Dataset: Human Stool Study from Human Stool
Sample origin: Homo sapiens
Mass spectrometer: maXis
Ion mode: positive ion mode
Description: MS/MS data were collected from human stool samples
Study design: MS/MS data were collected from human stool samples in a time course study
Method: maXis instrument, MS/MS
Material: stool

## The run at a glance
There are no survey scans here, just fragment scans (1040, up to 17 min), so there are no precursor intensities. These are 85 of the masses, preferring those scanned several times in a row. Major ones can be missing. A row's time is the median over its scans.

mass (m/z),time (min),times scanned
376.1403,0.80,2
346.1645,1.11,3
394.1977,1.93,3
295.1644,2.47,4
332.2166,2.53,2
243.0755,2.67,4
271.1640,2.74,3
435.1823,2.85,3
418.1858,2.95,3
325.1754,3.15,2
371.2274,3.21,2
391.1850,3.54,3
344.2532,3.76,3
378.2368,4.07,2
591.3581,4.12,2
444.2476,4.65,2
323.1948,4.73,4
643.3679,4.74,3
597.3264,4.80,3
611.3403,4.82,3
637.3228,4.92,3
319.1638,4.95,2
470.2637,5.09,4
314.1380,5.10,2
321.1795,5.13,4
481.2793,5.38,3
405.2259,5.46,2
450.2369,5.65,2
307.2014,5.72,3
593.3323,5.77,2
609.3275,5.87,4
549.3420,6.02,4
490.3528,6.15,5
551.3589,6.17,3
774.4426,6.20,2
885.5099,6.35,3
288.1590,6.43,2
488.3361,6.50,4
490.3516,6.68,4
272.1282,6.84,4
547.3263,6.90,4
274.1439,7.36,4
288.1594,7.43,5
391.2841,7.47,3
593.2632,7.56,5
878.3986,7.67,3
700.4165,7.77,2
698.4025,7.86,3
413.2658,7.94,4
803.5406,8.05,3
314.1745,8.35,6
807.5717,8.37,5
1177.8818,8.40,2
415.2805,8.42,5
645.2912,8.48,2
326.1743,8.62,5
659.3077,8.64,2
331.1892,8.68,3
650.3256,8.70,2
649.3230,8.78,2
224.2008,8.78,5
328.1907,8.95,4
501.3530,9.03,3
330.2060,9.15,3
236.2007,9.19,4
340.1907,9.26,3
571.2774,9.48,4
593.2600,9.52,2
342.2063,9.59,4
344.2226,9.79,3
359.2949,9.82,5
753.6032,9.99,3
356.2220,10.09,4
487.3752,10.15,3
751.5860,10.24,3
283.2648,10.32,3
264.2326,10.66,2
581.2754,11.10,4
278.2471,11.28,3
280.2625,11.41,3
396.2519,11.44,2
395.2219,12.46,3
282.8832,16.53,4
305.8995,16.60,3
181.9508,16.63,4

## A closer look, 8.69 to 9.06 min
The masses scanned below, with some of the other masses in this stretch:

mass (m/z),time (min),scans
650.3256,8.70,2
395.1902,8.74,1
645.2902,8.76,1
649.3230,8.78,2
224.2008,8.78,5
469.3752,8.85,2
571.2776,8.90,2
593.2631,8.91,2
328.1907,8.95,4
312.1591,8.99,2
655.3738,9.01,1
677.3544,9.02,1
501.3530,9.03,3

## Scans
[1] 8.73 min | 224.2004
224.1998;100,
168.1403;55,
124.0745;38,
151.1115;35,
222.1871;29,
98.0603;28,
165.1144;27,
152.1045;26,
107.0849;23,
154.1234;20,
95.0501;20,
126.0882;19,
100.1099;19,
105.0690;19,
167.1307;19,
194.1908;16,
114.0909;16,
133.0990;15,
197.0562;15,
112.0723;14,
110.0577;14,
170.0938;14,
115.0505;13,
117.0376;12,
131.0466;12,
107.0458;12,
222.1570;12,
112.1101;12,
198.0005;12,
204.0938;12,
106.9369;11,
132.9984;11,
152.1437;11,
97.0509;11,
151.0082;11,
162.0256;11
Best ion formula, uncertain: C14H26NO+.

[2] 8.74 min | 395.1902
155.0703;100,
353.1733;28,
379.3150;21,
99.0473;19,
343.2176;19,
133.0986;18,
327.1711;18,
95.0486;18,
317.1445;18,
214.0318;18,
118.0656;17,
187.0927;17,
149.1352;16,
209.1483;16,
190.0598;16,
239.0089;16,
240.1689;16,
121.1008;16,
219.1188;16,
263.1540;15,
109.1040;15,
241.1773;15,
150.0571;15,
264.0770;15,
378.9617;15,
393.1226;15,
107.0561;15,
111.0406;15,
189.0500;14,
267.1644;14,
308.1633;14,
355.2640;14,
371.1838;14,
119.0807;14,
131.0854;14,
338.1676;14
Mass differences fit C6H6 to 317.1445. Small ions: 131.0854 C10H11+, 121.1008 C9H13+, 119.0807 C4H11N2O2+, 118.0656 C8H8N+. Formula: undetermined. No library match.

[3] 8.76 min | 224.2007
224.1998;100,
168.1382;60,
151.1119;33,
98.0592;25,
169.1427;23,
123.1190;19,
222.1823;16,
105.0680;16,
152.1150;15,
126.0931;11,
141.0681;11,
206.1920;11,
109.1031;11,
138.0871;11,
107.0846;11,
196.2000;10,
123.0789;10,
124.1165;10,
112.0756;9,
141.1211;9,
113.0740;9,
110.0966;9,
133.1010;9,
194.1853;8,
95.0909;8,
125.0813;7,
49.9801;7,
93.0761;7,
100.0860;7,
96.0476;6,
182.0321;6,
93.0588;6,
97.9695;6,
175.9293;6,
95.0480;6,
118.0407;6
Ion C14H26NO+, likely [M+H]+ of C14H25NO; structure open.

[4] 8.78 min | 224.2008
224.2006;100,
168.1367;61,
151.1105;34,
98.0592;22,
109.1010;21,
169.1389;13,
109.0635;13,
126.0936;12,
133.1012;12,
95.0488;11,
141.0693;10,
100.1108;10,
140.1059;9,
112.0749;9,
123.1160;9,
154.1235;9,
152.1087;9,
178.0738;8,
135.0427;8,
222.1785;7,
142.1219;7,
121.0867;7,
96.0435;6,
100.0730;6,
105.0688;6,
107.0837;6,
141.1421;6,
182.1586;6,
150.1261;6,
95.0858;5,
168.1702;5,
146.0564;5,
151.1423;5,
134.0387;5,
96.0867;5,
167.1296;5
Ion C14H26NO+, likely [M+H]+ of C14H25NO; structure open.
Peaks: 224.2006 = precursor; 168.1367 = C10H18NO+; 154.1235 = C9H16NO+; 151.1105 = C10H15O+; 142.1219 = C8H16NO+; 140.1059 = C8H14NO+; 123.1160 = C9H15+; 112.0749 = C6H10NO+; 109.1010 = C8H13+; 109.0635 = C7H9O+; 105.0688 = C8H9+; 100.1108 = C6H14N+; 98.0592 = C5H8NO+; 96.0435 = C5H6NO+; 95.0858 = C7H11+; 95.0488 = C6H7O+

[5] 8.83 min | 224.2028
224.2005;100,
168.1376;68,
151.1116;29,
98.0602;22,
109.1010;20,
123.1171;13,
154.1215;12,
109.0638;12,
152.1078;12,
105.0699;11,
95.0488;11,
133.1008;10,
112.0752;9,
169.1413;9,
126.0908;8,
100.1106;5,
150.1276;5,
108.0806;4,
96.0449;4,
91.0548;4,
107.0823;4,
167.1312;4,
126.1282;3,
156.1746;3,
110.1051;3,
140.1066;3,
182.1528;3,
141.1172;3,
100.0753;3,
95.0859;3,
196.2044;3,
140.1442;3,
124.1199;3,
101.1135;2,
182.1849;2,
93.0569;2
Ion C14H26NO+, likely [M+H]+ of C14H25NO; structure open.
Peaks: 224.2005 = precursor; 182.1528 = C11H20NO+; 168.1376 = C10H18NO+; 156.1746 = C10H22N+; 154.1215 = C9H16NO+; 152.1078 = C9H14NO+; 151.1116 = C10H15O+; 150.1276 = C10H16N+; 140.1066 = C8H14NO+; 126.1282 = C8H16N+; 126.0908 = C7H12NO+; 123.1171 = C9H15+; 112.0752 = C6H10NO+; 109.1010 = C8H13+; 109.0638 = C7H9O+; 108.0806 = C7H10N+; 105.0699 = C8H9+; 100.0753 = C5H10NO+; 98.0602 = C5H8NO+; 96.0449 = C5H6NO+; 95.0859 = C7H11+; 95.0488 = C6H7O+; 91.0548 = C7H7+

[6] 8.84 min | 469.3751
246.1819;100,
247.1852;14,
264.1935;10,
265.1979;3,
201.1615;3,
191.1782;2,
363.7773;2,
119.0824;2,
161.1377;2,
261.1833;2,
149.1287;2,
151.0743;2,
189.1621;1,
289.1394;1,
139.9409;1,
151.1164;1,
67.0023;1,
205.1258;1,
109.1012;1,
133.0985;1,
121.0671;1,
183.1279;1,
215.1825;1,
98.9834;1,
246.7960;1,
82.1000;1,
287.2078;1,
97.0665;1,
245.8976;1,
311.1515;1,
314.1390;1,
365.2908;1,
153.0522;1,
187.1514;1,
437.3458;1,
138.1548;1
Appears at about the same time as scan 3, and the two masses fit one molecule, C14H25NO, as [M+H]+ there and [2M+Na]+ here. That would make the ion C28H50N2NaO2+.
Peaks: 246.1819 = C14H25NNaO+

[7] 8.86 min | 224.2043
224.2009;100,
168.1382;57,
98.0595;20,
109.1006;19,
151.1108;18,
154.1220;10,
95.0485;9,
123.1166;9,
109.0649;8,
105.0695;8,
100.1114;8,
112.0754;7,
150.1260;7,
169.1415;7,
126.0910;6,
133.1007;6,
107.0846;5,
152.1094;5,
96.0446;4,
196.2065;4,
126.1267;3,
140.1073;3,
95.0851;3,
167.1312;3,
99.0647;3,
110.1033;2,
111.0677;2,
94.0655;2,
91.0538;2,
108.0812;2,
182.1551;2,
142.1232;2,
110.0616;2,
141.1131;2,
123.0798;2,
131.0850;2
Formula: undetermined. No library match.

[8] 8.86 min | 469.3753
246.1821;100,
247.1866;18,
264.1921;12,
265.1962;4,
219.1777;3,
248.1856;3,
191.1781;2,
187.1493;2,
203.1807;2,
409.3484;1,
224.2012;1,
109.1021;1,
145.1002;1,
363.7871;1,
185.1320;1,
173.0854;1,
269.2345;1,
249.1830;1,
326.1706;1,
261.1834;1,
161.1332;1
Elutes with scan 3, and the two masses fit one molecule, C14H25NO, as [M+H]+ there and [2M+Na]+ here. So this ion is probably C28H50N2NaO2+.
Peaks: 264.1921 = C14H27NNaO2+; 246.1821 = C14H25NNaO+

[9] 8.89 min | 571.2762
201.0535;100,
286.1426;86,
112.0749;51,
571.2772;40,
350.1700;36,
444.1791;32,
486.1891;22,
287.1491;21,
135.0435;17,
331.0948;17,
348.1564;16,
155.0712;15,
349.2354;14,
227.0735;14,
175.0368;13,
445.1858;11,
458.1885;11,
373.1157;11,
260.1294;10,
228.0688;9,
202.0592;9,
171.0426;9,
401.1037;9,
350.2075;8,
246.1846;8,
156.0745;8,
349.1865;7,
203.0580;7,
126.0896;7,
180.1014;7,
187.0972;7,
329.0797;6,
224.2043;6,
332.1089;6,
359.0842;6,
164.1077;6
Composition C34H39N2O6+; not identified further. Class: Benzodioxoles.
Peaks: 571.2772 = precursor; 486.1891 = C29H28NO6+; 458.1885 = C32H26O3+•; 445.1858 = C27H27NO5+•; 444.1791 = C27H26NO5+; 401.1037 = C24H17O6+; 373.1157 = C22H17N2O4+; 350.1700 = C19H26O6+•; 331.0948 = C21H15O4+; 329.0797 = C21H13O4+; 287.1491 = C14H23O6+; 286.1426 = C17H20NO3+; 260.1294 = C15H18NO3+; 246.1846 = C16H24NO+; 227.0735 = C17H9N+•; 201.0535 = C12H9O3+; 187.0972 = C9H15O4+; 180.1014 = C10H14NO2+; 171.0426 = C11H7O2+; 164.1077 = C10H14NO+; 155.0712 = C8H11O3+; 135.0435 = C8H7O2+; 112.0749 = C6H10NO+

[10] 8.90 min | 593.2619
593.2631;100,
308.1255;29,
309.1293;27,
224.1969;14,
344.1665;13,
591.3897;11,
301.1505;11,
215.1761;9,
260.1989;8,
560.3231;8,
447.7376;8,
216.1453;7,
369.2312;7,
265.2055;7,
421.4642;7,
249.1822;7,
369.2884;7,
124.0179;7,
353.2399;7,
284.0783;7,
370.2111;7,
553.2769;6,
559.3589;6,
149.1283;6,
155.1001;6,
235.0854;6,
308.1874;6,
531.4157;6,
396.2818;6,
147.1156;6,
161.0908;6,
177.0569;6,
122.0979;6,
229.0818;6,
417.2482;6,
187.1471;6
Composition C34H38N2NaO6+; not identified further. Class: Benzodioxoles. This ion alone may not settle the call.
Peaks: 593.2631 = precursor; 396.2818 = C30H36+•; 309.1293 = C14H22NaO6+; 301.1505 = C15H22N2NaO3+; 224.1969 = C12H27NNaO+; 187.1471 = C14H19+; 177.0569 = C13H7N+•; 161.0908 = C6H13N2O3+; 149.1283 = C6H17N2O2+; 147.1156 = C11H15+

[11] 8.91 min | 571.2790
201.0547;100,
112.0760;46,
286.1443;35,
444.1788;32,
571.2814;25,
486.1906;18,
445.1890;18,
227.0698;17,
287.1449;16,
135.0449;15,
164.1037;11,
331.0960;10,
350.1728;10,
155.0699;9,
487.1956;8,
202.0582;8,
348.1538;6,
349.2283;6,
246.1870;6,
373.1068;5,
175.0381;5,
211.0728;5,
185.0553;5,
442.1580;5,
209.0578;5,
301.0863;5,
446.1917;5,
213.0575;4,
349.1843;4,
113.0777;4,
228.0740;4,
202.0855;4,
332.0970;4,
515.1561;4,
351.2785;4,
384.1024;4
Ion C34H39N2O6+, likely [M+H]+ of C34H38N2O6; structure open. Class: Benzodioxoles.
Structure candidates for C34H38N2O6 [M+H]+, most likely first: Pipercyclobutanamide A(rel), O=C(C=CC1C(C=Cc2ccc3c(c2)OCO3)C(C(=O)N2CCCCC2)C1c1ccc2c(c1)OCO2)N1CCCCC1 11%; O=C(C=CC1C(c2ccc3c(c2)OCO3)C=CC(C(=O)N2CCCCC2)C1c1ccc2c(c1)OCO2)N1CCCCC1 7%; O=C(C=CC1C(c2ccc3c(c2)OCO3)C(C=CC(=O)N2CCCCC2)C1c1ccc2c(c1)OCO2)N1CCCCC1 5%; O=C(C1C=CC(c2ccc3c(c2)OCO3)C(C=Cc2ccc3c(c2)OCO3)C1C(=O)N1CCCCC1)N1CCCCC1 4%; none of these 73%
Peaks: 571.2814 = precursor; 486.1906 = C29H28NO6+; 445.1890 = C27H27NO5+•; 444.1788 = C27H26NO5+; 373.1068 = C23H17O5+; 350.1728 = C22H24NO3+; 349.2283 = C23H29N2O+; 331.0960 = C21H15O4+; 301.0863 = C20H13O3+; 286.1443 = C17H20NO3+; 227.0698 = C14H11O3+; 209.0578 = C14H9O2+; 202.0855 = C12H12NO2+; 201.0547 = C12H9O3+; 185.0553 = C7H9N2O4+; 175.0381 = C10H7O3+; 155.0699 = C8H11O3+; 135.0449 = C8H7O2+; 112.0760 = C6H10NO+

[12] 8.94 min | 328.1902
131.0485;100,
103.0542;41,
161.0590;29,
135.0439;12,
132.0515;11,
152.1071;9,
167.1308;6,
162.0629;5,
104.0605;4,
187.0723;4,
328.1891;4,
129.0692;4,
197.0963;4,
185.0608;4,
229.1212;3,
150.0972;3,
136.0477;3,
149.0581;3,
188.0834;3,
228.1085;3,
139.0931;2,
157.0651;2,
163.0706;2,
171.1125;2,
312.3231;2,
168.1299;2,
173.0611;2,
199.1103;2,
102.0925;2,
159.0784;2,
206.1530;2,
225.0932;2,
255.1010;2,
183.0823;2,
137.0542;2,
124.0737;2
Composition C20H26NO3+; not identified further. Class: Benzodioxoles.
Peaks: 328.1891 = precursor; 161.0590 = C10H9O2+; 152.1071 = C9H14NO+; 135.0439 = C8H7O2+; 131.0485 = C9H7O+; 103.0542 = C8H7+

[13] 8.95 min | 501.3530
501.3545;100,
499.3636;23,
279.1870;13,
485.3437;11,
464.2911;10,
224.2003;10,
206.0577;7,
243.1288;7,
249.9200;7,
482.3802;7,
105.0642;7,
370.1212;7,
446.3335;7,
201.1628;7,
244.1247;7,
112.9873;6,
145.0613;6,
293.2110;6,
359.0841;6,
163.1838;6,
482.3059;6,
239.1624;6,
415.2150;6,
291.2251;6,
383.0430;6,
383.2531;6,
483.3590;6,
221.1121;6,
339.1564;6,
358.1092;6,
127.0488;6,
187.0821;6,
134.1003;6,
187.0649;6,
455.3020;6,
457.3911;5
Best ion formula, uncertain: C31H49O5+. A better scan would help confirm this.

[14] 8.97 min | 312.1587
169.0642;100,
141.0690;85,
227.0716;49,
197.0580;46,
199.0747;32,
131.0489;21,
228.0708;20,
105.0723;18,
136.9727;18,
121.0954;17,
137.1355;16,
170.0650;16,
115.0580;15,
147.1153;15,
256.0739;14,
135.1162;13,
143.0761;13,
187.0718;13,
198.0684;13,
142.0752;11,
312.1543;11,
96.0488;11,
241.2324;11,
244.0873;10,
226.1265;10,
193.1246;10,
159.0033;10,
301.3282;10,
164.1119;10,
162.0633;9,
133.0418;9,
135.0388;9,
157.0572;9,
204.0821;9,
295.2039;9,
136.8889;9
Composition C19H22NO3+; not identified further.
Peaks: 244.0873 = C18H12O+•; 199.0747 = C13H11O2+; 198.0684 = C13H10O2+•; 197.0580 = C13H9O2+; 169.0642 = C12H9O+; 147.1153 = C11H15+; 141.0690 = C11H9+; 135.1162 = C10H15+; 131.0489 = C9H7O+

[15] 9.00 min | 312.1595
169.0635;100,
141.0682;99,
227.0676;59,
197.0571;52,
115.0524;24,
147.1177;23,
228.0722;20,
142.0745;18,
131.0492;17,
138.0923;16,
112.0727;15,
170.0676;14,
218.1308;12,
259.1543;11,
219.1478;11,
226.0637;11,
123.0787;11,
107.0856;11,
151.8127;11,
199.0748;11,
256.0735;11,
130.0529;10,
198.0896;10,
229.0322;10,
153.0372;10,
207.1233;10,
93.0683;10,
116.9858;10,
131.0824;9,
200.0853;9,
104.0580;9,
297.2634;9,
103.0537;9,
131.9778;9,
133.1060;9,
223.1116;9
Composition C19H22NO3+; not identified further. A better scan would help confirm this. Much of the strong signal is not assigned to this ion.

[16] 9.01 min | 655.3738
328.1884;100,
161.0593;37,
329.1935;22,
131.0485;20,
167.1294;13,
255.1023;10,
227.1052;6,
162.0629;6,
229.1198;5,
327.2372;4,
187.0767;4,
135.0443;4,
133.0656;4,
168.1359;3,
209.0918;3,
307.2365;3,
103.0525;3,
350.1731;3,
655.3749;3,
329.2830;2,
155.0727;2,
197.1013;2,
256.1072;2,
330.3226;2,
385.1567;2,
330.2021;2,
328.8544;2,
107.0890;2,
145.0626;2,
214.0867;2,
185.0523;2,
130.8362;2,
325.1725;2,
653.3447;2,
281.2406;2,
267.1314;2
Composition C40H51N2O6+; not identified further. Class: Benzodioxoles.
Peaks: 655.3749 = precursor; 328.1884 = C20H26NO3+; 255.1023 = C16H15O3+; 227.1052 = C15H15O2+; 161.0593 = C10H9O2+; 131.0485 = C9H7O+

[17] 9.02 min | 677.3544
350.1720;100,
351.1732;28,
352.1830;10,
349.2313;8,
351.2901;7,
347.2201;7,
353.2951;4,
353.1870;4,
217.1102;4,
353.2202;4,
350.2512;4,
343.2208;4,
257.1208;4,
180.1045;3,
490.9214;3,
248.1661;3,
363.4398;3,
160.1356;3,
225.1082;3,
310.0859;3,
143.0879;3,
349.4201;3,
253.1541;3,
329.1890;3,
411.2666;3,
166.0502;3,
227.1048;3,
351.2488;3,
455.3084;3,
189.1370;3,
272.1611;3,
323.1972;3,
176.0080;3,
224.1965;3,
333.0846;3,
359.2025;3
Composition C40H50N2NaO6+; not identified further. This ion alone may not settle the call.
Peaks: 353.2951 = C24H37N2+; 351.2901 = C22H39O3+; 349.2313 = C16H33N2O6+

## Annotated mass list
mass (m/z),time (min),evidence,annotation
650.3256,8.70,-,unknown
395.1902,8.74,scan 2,unknown
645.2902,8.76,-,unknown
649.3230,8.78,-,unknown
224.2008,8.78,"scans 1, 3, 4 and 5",probably C14H25NO [M+H]+
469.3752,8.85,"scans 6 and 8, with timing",probably [2M+Na]+ of the molecule that gives 224.2008 (C14H25NO)
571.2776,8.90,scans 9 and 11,probably C34H38N2O6 [M+H]+
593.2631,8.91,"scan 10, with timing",probably [M+Na]+ of the molecule that gives 571.2776 (C34H38N2O6)
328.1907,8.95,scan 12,C20H26NO3+
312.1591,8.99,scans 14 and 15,C19H22NO3+
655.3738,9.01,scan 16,C40H51N2O6+
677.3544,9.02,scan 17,probably C40H50N2NaO6+
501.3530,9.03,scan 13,tentatively C31H49O5+

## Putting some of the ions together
- At 8.78 min, 2 masses probably come from one molecule, C14H25NO: 224.2008 [M+H]+ and 469.3752 [2M+Na]+.
- At 8.90 min, 2 masses probably come from one molecule, C34H38N2O6: 571.2776 [M+H]+ and 593.2631 [M+Na]+.